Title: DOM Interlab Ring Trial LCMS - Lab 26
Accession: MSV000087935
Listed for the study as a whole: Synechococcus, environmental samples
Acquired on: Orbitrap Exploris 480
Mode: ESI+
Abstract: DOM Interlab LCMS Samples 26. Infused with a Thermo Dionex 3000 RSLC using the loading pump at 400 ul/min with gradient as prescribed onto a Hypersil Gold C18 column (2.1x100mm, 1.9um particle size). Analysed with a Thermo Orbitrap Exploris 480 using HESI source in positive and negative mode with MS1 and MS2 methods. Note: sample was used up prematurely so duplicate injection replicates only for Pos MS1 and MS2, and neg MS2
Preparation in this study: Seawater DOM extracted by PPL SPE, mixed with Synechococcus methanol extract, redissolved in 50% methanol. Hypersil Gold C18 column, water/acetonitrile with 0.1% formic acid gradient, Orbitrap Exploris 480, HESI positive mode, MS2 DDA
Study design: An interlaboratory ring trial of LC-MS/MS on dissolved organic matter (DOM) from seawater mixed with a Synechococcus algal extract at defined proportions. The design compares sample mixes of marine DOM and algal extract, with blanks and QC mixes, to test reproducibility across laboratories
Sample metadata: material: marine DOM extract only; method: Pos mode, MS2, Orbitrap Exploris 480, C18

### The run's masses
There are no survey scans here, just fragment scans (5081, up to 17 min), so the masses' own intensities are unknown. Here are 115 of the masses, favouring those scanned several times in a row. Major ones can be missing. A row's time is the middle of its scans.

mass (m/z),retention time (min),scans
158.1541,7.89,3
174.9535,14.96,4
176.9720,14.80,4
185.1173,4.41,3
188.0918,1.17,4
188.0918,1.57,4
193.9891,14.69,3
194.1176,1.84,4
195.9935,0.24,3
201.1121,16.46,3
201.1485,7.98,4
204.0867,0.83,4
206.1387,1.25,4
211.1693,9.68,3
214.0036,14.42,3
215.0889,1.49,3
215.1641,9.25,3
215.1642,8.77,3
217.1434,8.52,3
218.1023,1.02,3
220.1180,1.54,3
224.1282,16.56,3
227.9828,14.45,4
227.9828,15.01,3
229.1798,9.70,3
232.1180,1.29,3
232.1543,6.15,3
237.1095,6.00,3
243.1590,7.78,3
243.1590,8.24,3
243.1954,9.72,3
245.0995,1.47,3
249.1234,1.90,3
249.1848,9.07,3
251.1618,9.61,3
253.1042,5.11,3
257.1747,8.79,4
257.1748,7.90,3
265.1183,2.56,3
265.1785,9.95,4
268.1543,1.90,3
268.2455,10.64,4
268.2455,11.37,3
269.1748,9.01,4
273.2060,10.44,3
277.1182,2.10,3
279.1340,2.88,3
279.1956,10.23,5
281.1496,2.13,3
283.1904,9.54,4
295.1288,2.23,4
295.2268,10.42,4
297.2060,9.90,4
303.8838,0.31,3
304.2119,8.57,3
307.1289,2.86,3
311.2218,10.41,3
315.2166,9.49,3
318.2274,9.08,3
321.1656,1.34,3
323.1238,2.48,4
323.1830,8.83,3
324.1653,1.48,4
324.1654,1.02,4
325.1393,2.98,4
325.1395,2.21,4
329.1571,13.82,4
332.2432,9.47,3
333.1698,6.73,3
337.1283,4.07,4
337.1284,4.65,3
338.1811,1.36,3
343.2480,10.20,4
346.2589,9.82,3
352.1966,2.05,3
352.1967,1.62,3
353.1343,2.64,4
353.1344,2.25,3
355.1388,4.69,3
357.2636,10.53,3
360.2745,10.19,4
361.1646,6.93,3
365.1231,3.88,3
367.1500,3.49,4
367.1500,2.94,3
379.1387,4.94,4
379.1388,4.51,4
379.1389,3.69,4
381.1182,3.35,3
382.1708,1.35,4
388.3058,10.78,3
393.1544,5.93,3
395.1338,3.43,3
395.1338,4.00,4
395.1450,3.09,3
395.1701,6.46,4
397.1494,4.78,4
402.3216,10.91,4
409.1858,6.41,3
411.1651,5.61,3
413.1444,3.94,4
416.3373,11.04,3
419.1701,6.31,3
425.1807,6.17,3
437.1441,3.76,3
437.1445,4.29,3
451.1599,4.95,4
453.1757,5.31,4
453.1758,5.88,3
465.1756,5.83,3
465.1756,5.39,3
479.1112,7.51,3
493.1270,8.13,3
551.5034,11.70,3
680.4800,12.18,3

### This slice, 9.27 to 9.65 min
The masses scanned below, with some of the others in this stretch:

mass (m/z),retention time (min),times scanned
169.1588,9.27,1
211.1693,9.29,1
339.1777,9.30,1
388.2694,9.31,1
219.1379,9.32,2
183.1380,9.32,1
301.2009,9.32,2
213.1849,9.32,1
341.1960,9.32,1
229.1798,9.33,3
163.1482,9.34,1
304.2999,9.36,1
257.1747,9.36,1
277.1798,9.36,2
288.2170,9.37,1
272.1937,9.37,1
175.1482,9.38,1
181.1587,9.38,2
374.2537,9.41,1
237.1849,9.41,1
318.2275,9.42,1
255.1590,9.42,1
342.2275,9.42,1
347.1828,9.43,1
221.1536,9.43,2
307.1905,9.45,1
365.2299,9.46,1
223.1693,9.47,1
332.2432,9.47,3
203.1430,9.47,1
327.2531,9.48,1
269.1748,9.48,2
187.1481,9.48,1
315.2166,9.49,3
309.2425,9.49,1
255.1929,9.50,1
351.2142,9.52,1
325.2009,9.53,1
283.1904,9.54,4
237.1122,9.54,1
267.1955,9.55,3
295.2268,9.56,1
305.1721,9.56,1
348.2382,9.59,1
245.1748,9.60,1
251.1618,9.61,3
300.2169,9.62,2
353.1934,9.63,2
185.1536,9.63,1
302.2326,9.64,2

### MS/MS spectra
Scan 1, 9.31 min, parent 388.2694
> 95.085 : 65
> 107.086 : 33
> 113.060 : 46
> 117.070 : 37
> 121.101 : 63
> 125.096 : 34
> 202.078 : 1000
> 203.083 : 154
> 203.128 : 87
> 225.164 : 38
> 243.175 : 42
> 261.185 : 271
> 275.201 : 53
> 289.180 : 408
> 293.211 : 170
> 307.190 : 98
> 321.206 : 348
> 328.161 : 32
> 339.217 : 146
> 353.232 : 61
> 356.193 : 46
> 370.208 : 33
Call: Tentative composition C20H38NO6+. Estimated probability 0.56.
Assigned peaks:
  m/z 95.085 C7H11+
  m/z 113.060 C6H9O2+
  m/z 121.101 C9H13+
  m/z 203.128 C10H19O4+
  m/z 243.175 C17H23O+
  m/z 261.185 C17H25O2+
  m/z 275.201 C18H27O2+
  m/z 289.180 C18H25O3+
  m/z 293.211 C18H29O3+
  m/z 307.190 C18H27O4+
  m/z 321.206 C19H29O4+
  m/z 339.217 C19H31O5+
  m/z 353.232 C20H33O5+

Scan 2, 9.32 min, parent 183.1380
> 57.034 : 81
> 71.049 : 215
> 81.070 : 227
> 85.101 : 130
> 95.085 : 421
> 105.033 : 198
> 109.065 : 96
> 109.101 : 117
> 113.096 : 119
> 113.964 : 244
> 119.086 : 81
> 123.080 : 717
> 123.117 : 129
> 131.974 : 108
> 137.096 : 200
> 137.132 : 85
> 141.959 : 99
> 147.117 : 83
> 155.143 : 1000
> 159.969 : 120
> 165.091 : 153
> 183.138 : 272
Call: C11H19O2+; most likely C11H18O2 as [M+H]+. No structure assigned. Estimated probability 0.83.
Assigned peaks:
  m/z 57.034 C3H5O+
  m/z 71.049 C4H7O+
  m/z 81.070 C6H9+
  m/z 85.101 C6H13+
  m/z 95.085 C7H11+
  m/z 109.065 C7H9O+
  m/z 109.101 C8H13+
  m/z 113.096 C7H13O+
  m/z 119.086 C9H11+
  m/z 123.117 C9H15+
  m/z 137.096 C9H13O+
  m/z 137.132 C10H17+
  m/z 147.117 C11H15+
  m/z 155.143 C10H19O+
  m/z 183.138 precursor

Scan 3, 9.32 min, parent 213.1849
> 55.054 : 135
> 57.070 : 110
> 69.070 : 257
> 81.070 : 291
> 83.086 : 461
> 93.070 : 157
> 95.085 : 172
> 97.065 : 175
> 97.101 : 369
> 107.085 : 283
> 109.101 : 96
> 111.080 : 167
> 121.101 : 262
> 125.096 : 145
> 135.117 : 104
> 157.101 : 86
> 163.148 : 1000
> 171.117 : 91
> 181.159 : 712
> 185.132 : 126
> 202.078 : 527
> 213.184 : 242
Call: Composition C13H25O2+; not identified further. Estimated probability 1.00.
Assigned peaks:
  m/z 55.054 C4H7+
  m/z 57.070 C4H9+
  m/z 69.070 C5H9+
  m/z 81.070 C6H9+
  m/z 83.086 C6H11+
  m/z 93.070 C7H9+
  m/z 95.085 C7H11+
  m/z 97.065 C6H9O+
  m/z 97.101 C7H13+
  m/z 107.085 C8H11+
  m/z 109.101 C8H13+
  m/z 111.080 C7H11O+
  m/z 125.096 C8H13O+
  m/z 135.117 C10H15+
  m/z 163.148 C12H19+
  m/z 181.159 C12H21O+
  m/z 213.184 precursor
Possible structures for C13H26O3 [M+H-H2O]+ (probability):
  methyl 5-hydroxydodecanoate, CCCCCCCC(O)CCCC(=O)OC, p=0.07
  methyl 10-hydroxydodecanoate, CCC(O)CCCCCCCCC(=O)OC, p=0.05
  methyl 4-hydroxydodecanoate, CCCCCCCCC(O)CCC(=O)OC, p=0.03
  not listed, p=0.85

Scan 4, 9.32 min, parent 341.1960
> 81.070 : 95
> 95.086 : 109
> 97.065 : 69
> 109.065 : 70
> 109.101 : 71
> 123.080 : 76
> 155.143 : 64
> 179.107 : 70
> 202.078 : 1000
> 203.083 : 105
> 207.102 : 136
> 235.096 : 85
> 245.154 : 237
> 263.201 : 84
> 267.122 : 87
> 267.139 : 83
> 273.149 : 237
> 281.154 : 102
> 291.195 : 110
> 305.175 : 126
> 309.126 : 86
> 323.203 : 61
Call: Tentative composition C18H29O6+. The call may need more than this one scan.

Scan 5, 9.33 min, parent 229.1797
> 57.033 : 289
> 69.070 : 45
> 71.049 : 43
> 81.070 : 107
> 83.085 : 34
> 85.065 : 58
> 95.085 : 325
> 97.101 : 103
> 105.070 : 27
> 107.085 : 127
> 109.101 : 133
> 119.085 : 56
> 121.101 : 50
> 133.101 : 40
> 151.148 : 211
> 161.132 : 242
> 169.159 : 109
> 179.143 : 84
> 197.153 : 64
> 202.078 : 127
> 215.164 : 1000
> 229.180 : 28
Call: C13H25O3+; most likely C13H24O3 as [M+H]+. No structure assigned. Estimated probability 0.97. Class: Fatty Acyls.
Assigned peaks:
  m/z 57.033 C3H5O+
  m/z 69.070 C5H9+
  m/z 71.049 C4H7O+
  m/z 81.070 C6H9+
  m/z 85.065 C5H9O+
  m/z 95.085 C7H11+
  m/z 97.101 C7H13+
  m/z 107.085 C8H11+
  m/z 109.101 C8H13+
  m/z 119.085 C9H11+
  m/z 121.101 C9H13+
  m/z 133.101 C10H13+
  m/z 151.148 C11H19+
  m/z 161.132 C12H17+
  m/z 169.159 C11H21O+
  m/z 179.143 C12H19O+
  m/z 197.153 C12H21O2+
  m/z 215.164 C12H23O3+
  m/z 229.180 precursor

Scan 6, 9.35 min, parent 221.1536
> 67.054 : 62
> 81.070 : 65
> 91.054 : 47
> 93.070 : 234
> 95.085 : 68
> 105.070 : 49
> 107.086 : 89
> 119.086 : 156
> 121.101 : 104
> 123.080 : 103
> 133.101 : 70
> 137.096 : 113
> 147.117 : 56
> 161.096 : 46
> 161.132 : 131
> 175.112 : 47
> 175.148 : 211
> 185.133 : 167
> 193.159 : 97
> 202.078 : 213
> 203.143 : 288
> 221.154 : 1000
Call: Composition C14H21O2+; not identified further. Estimated probability 1.00.
Assigned peaks:
  m/z 67.054 C5H7+
  m/z 81.070 C6H9+
  m/z 91.054 C7H7+
  m/z 93.070 C7H9+
  m/z 95.085 C7H11+
  m/z 105.070 C8H9+
  m/z 107.086 C8H11+
  m/z 119.086 C9H11+
  m/z 121.101 C9H13+
  m/z 133.101 C10H13+
  m/z 137.096 C9H13O+
  m/z 147.117 C11H15+
  m/z 161.096 C11H13O+
  m/z 161.132 C12H17+
  m/z 175.112 C12H15O+
  m/z 175.148 C13H19+
  m/z 185.133 C14H17+
  m/z 193.159 C13H21O+
  m/z 203.143 C14H19O+
  m/z 221.154 precursor

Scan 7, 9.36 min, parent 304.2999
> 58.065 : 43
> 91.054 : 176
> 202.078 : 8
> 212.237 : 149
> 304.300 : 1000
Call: Benzododecinium, CCCCCCCCCCCC[N+](C)(C)Cc1ccccc1 or a close isomer (C21H38N, [M]+). Estimated probability 0.97. Class: Benzene and substituted derivatives.
Assigned peaks:
  m/z 58.065 C3H8N+
  m/z 91.054 C7H7+
  m/z 212.237 C14H30N+
  m/z 304.300 precursor

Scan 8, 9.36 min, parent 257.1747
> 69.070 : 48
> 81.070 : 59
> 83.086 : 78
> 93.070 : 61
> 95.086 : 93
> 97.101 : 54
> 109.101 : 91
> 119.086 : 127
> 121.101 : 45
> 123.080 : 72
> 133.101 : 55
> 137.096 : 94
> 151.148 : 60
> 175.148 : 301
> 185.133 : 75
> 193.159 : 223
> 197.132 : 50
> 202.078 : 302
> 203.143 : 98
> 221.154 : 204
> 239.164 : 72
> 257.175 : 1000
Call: Composition C14H25O4+; not identified further. Estimated probability 1.00.
Assigned peaks:
  m/z 69.070 C5H9+
  m/z 81.070 C6H9+
  m/z 83.086 C6H11+
  m/z 93.070 C7H9+
  m/z 95.086 C7H11+
  m/z 97.101 C7H13+
  m/z 109.101 C8H13+
  m/z 119.086 C9H11+
  m/z 121.101 C9H13+
  m/z 133.101 C10H13+
  m/z 137.096 C9H13O+
  m/z 151.148 C11H19+
  m/z 175.148 C13H19+
  m/z 185.133 C14H17+
  m/z 193.159 C13H21O+
  m/z 203.143 C14H19O+
  m/z 221.154 C14H21O2+
  m/z 239.164 C14H23O3+
  m/z 257.175 precursor

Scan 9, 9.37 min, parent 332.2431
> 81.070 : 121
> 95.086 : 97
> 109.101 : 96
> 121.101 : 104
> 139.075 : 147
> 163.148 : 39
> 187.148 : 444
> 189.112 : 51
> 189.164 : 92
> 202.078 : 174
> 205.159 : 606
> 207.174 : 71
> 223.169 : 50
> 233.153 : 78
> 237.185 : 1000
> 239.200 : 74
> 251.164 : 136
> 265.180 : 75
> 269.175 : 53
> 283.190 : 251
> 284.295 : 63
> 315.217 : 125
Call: Composition C17H34NO5+; not identified further. Estimated probability 1.00.
Assigned peaks:
  m/z 81.070 C6H9+
  m/z 95.086 C7H11+
  m/z 109.101 C8H13+
  m/z 121.101 C9H13+
  m/z 139.075 C8H11O2+
  m/z 187.148 C14H19+
  m/z 189.112 C9H17O4+
  m/z 189.164 C14H21+
  m/z 205.159 C14H21O+
  m/z 207.174 C14H23O+
  m/z 223.169 C14H23O2+
  m/z 233.153 C15H21O2+
  m/z 237.185 C15H25O2+
  m/z 239.200 C15H27O2+
  m/z 251.164 C15H23O3+
  m/z 265.180 C16H25O3+
  m/z 269.175 C15H25O4+
  m/z 283.190 C16H27O4+
  m/z 315.217 C17H31O5+

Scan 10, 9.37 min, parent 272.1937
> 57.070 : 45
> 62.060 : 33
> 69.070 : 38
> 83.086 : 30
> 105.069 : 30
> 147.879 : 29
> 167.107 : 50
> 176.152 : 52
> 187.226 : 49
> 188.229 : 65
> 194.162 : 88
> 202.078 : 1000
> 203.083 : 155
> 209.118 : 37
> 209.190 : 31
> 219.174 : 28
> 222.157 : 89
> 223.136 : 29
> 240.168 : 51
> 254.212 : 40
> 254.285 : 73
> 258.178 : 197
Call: Tentative composition C15H27O4+. The selected precursor is its M+1 isotope peak.

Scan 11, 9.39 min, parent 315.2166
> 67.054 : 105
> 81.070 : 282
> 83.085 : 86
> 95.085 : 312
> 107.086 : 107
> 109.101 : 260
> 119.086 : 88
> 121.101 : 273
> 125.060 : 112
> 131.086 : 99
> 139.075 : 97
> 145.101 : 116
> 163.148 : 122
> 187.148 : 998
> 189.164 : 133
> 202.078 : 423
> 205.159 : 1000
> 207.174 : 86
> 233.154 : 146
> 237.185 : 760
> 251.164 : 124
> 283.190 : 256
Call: C17H31O5+; most likely C17H30O5 as [M+H]+. No structure assigned. Estimated probability 0.97.
Assigned peaks:
  m/z 67.054 C5H7+
  m/z 81.070 C6H9+
  m/z 83.085 C6H11+
  m/z 95.085 C7H11+
  m/z 107.086 C8H11+
  m/z 109.101 C8H13+
  m/z 119.086 C9H11+
  m/z 121.101 C9H13+
  m/z 125.060 C7H9O2+
  m/z 131.086 C10H11+
  m/z 139.075 C8H11O2+
  m/z 145.101 C11H13+
  m/z 163.148 C12H19+
  m/z 187.148 C14H19+
  m/z 189.164 C14H21+
  m/z 205.159 C14H21O+
  m/z 207.174 C14H23O+
  m/z 233.154 C15H21O2+
  m/z 237.185 C15H25O2+
  m/z 251.164 C15H23O3+
  m/z 283.190 C16H27O4+

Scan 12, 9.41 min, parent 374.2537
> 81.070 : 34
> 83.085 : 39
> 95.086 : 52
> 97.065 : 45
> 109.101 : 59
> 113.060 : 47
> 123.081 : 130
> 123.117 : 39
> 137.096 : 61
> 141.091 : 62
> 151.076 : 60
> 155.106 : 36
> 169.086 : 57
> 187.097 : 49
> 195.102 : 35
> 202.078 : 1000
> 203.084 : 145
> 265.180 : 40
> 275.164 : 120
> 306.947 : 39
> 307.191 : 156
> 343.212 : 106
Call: Composition C19H36NO6+; not identified further. This scan alone may not settle the call.

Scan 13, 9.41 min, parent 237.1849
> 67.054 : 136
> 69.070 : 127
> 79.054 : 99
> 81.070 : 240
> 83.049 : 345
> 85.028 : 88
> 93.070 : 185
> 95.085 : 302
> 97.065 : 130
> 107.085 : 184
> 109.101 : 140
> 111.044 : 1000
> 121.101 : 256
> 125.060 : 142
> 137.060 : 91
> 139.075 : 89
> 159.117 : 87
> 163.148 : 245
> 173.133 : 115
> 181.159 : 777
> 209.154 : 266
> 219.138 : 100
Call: Composition C15H25O2+; not identified further. Estimated probability 1.00.
Assigned peaks:
  m/z 67.054 C5H7+
  m/z 69.070 C5H9+
  m/z 79.054 C6H7+
  m/z 81.070 C6H9+
  m/z 83.049 C5H7O+
  m/z 85.028 C4H5O2+
  m/z 93.070 C7H9+
  m/z 95.085 C7H11+
  m/z 97.065 C6H9O+
  m/z 107.085 C8H11+
  m/z 109.101 C8H13+
  m/z 111.044 C6H7O2+
  m/z 121.101 C9H13+
  m/z 125.060 C7H9O2+
  m/z 137.060 C8H9O2+
  m/z 139.075 C8H11O2+
  m/z 159.117 C12H15+
  m/z 163.148 C12H19+
  m/z 173.133 C13H17+
  m/z 181.159 C12H21O+
  m/z 209.154 C13H21O2+

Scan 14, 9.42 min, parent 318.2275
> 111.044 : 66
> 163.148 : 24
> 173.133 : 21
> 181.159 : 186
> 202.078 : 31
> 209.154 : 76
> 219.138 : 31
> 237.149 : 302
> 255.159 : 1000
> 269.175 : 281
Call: Composition C16H32NO5+; not identified further. Estimated probability 1.00.
Assigned peaks:
  m/z 111.044 C6H7O2+
  m/z 181.159 C12H21O+
  m/z 209.154 C13H21O2+
  m/z 237.149 C14H21O3+
  m/z 255.159 C14H23O4+
  m/z 269.175 C15H25O4+

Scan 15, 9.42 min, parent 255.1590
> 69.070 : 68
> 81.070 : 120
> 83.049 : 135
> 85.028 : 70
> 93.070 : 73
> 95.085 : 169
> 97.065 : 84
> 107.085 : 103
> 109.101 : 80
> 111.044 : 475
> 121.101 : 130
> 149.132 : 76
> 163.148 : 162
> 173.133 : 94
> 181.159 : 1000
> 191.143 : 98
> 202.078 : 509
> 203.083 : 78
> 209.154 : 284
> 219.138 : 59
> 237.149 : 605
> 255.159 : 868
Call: Composition C14H23O4+; not identified further. Estimated probability 1.00.
Assigned peaks:
  m/z 69.070 C5H9+
  m/z 81.070 C6H9+
  m/z 83.049 C5H7O+
  m/z 85.028 C4H5O2+
  m/z 93.070 C7H9+
  m/z 95.085 C7H11+
  m/z 97.065 C6H9O+
  m/z 107.085 C8H11+
  m/z 109.101 C8H13+
  m/z 111.044 C6H7O2+
  m/z 121.101 C9H13+
  m/z 149.132 C11H17+
  m/z 163.148 C12H19+
  m/z 173.133 C13H17+
  m/z 181.159 C12H21O+
  m/z 191.143 C13H19O+
  m/z 209.154 C13H21O2+
  m/z 219.138 C14H19O2+
  m/z 237.149 C14H21O3+
  m/z 255.159 precursor

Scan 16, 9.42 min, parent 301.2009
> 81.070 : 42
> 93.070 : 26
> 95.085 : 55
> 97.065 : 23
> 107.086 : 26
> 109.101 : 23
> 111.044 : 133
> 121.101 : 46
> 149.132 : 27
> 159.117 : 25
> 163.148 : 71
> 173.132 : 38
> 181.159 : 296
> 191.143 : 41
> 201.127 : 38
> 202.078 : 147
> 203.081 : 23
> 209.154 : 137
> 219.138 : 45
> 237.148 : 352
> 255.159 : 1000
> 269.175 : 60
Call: C16H29O5+; most likely C16H28O5 as [M+H]+. No structure assigned. Estimated probability 0.87.
Assigned peaks:
  m/z 81.070 C6H9+
  m/z 95.085 C7H11+
  m/z 111.044 C6H7O2+
  m/z 121.101 C9H13+
  m/z 163.148 C12H19+
  m/z 181.159 C12H21O+
  m/z 191.143 C13H19O+
  m/z 209.154 C13H21O2+
  m/z 219.138 C14H19O2+
  m/z 237.148 C14H21O3+
  m/z 255.159 C14H23O4+
  m/z 269.175 C15H25O4+

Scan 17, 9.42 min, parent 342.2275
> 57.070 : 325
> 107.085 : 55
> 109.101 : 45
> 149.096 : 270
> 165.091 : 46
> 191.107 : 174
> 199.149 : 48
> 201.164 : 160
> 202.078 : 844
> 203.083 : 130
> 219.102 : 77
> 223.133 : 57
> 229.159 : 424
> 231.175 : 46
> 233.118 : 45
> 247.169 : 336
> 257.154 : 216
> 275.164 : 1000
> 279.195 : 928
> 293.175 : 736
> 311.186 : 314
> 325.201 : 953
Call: C18H32NO5+; most likely C18H28O5 as [M+NH4]+. No structure assigned. Estimated probability 0.98.
Assigned peaks:
  m/z 57.070 C4H9+
  m/z 107.085 C8H11+
  m/z 109.101 C8H13+
  m/z 149.096 C10H13O+
  m/z 165.091 C10H13O2+
  m/z 199.149 C15H19+
  m/z 201.164 C15H21+
  m/z 223.133 C13H19O3+
  m/z 229.159 C16H21O+
  m/z 231.175 C16H23O+
  m/z 247.169 C16H23O2+
  m/z 257.154 C17H21O2+
  m/z 275.164 C17H23O3+
  m/z 279.195 C17H27O3+
  m/z 293.175 C17H25O4+
  m/z 311.186 C17H27O5+
  m/z 325.201 C18H29O5+

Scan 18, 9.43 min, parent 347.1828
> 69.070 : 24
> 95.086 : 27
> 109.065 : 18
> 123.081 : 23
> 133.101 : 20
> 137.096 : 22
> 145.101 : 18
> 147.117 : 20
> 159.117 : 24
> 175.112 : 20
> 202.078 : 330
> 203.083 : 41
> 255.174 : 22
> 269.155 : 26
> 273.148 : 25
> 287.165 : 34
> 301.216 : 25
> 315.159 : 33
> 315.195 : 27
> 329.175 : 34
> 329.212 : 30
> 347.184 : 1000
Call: Appears at about the same time as scan 17, and together they fit one molecule, C18H28O5, as [M+NH4]+ there and [M+Na]+ here. So this ion is probably C18H28NaO5+.

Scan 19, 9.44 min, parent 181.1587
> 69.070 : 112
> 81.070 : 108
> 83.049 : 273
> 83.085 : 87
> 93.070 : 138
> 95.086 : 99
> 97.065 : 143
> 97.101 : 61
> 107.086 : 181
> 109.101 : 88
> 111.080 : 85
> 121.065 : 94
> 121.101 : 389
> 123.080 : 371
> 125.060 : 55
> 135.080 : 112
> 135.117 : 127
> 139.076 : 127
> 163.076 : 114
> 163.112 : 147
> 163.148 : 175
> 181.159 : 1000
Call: Composition C12H21O+; not identified further. Estimated probability 1.00.
Assigned peaks:
  m/z 69.070 C5H9+
  m/z 81.070 C6H9+
  m/z 83.049 C5H7O+
  m/z 83.085 C6H11+
  m/z 93.070 C7H9+
  m/z 95.086 C7H11+
  m/z 97.065 C6H9O+
  m/z 97.101 C7H13+
  m/z 107.086 C8H11+
  m/z 109.101 C8H13+
  m/z 111.080 C7H11O+
  m/z 121.101 C9H13+
  m/z 135.117 C10H15+
  m/z 163.148 C12H19+
  m/z 181.159 precursor

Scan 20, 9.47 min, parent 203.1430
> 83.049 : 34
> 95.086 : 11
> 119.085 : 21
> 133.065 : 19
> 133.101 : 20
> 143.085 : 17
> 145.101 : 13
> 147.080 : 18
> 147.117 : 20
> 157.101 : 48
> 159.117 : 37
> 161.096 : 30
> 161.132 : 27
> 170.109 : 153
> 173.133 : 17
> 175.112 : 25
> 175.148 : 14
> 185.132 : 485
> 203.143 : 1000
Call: Composition C14H19O+; not identified further. Estimated probability 1.00.
Assigned peaks:
  m/z 83.049 C5H7O+
  m/z 119.085 C9H11+
  m/z 133.101 C10H13+
  m/z 147.117 C11H15+
  m/z 157.101 C12H13+
  m/z 159.117 C12H15+
  m/z 161.096 C11H13O+
  m/z 161.132 C12H17+
  m/z 170.109 C13H14+•
  m/z 175.112 C12H15O+
  m/z 185.132 C14H17+
  m/z 203.143 precursor

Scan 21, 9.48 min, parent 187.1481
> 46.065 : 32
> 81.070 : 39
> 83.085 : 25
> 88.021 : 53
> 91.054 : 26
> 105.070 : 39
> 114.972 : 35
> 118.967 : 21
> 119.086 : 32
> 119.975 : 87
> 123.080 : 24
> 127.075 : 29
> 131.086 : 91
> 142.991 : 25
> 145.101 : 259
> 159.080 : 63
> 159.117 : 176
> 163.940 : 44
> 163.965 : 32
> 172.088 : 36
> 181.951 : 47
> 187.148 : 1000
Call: Composition C14H19+; not identified further. Another ion of the same compound would help confirm this. Estimated probability 0.97.
Assigned peaks:
  m/z 81.070 C6H9+
  m/z 83.085 C6H11+
  m/z 91.054 C7H7+
  m/z 105.070 C8H9+
  m/z 119.086 C9H11+
  m/z 131.086 C10H11+
  m/z 145.101 C11H13+
  m/z 159.117 C12H15+
  m/z 187.148 precursor

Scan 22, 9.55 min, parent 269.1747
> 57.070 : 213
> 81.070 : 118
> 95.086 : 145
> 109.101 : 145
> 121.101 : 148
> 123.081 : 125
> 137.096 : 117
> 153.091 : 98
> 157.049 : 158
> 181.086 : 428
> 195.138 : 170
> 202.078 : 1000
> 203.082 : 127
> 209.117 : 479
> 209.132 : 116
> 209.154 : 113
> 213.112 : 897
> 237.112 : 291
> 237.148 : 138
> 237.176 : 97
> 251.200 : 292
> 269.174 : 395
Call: C15H25O4+; most likely C15H24O4 as [M+H]+. No structure assigned. Estimated probability 0.91.
Assigned peaks:
  m/z 57.070 C4H9+
  m/z 81.070 C6H9+
  m/z 95.086 C7H11+
  m/z 109.101 C8H13+
  m/z 121.101 C9H13+
  m/z 137.096 C9H13O+
  m/z 153.091 C9H13O2+
  m/z 157.049 C7H9O4+
  m/z 181.086 C10H13O3+
  m/z 195.138 C12H19O2+
  m/z 209.117 C12H17O3+
  m/z 209.154 C13H21O2+
  m/z 213.112 C11H17O4+
  m/z 237.148 C14H21O3+
  m/z 269.174 precursor

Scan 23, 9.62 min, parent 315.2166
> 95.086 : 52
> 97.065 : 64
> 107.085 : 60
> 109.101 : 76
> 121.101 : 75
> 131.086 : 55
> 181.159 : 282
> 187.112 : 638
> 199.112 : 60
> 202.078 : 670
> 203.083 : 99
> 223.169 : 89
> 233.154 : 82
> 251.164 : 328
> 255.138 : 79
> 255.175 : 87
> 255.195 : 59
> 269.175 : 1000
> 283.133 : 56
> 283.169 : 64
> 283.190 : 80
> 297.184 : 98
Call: Tentative composition C17H31O5+. Estimated probability 0.52.
Assigned peaks:
  m/z 95.086 C7H11+
  m/z 97.065 C6H9O+
  m/z 107.085 C8H11+
  m/z 109.101 C8H13+
  m/z 121.101 C9H13+
  m/z 131.086 C10H11+
  m/z 181.159 C12H21O+
  m/z 199.112 C14H15O+
  m/z 223.169 C14H23O2+
  m/z 233.154 C15H21O2+
  m/z 251.164 C15H23O3+
  m/z 255.195 C15H27O3+
  m/z 269.175 C15H25O4+
  m/z 283.190 C16H27O4+

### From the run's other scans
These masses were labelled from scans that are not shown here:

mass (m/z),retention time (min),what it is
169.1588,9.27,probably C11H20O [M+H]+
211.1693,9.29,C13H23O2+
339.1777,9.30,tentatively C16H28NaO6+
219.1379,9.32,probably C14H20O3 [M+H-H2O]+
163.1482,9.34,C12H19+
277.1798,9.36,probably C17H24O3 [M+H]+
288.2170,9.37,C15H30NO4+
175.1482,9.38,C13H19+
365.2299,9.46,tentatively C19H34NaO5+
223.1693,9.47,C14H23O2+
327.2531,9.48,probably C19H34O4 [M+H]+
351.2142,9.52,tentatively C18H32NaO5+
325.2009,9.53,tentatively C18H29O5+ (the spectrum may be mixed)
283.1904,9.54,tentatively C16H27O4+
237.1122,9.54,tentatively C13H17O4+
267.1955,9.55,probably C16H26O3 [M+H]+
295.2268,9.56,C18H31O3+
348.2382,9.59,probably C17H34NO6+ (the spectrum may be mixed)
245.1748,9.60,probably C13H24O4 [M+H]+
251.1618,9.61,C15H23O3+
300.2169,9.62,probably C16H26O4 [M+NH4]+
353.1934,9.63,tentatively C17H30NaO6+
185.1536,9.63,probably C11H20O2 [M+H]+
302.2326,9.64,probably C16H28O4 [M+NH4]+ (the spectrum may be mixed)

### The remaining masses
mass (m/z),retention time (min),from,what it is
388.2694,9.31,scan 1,tentatively C20H38NO6+
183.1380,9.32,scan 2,probably C11H18O2 [M+H]+
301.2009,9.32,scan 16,probably C16H28O5 [M+H]+
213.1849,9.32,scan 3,C13H25O2+
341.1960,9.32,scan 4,tentatively C18H29O6+
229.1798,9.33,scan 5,probably C13H24O3 [M+H]+
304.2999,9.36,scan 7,"Benzododecinium or an isomer, C21H38N [M]+, usually a lab contaminant"
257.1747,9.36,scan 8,C14H25O4+
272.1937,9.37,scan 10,perhaps an isotope peak of C15H27O4+
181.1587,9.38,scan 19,C12H21O+
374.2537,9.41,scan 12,probably C19H36NO6+
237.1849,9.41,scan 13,C15H25O2+
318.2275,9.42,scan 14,C16H32NO5+
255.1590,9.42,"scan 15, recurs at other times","C14H23O4+ (perhaps background, or a peak's tail)"
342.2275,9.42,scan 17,probably C18H28O5 [M+NH4]+
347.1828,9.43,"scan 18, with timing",probably [M+Na]+ of the molecule that gives 342.2275 (C18H28O5)
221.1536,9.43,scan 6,C14H21O2+
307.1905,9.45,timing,probably [M+H-H2O]+ of the molecule that gives 342.2275 (C18H28O5)
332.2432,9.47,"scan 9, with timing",probably [M+NH4]+ of the molecule that gives 315.2166 (C17H30O5)
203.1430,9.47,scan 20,C14H19O+
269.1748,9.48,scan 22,probably C15H24O4 [M+H]+
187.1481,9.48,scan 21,probably C14H19+
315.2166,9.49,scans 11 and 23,probably C17H30O5 [M+H]+
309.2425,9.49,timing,probably [M+H-H2O]+ of the molecule that gives 327.2531 (C19H34O4)
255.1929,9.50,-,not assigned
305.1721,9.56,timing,probably [M+Na]+ of the molecule that gives 300.2169 (C16H26O4)

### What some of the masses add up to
- At 9.42 min, 3 masses probably come from one molecule, C18H28O5: 342.2275 [M+NH4]+, 347.1828 [M+Na]+ and 307.1905 [M+H-H2O]+.
- At 9.48 min, 2 masses probably come from one molecule, C19H34O4: 327.2531 [M+H]+ and 309.2425 [M+H-H2O]+.
- At 9.49 min, 2 masses probably come from one molecule, C17H30O5: 315.2166 [M+H]+ and 332.2432 [M+NH4]+.
- At 9.62 min, 2 masses probably come from one molecule, C16H26O4: 300.2169 [M+NH4]+ and 305.1721 [M+Na]+.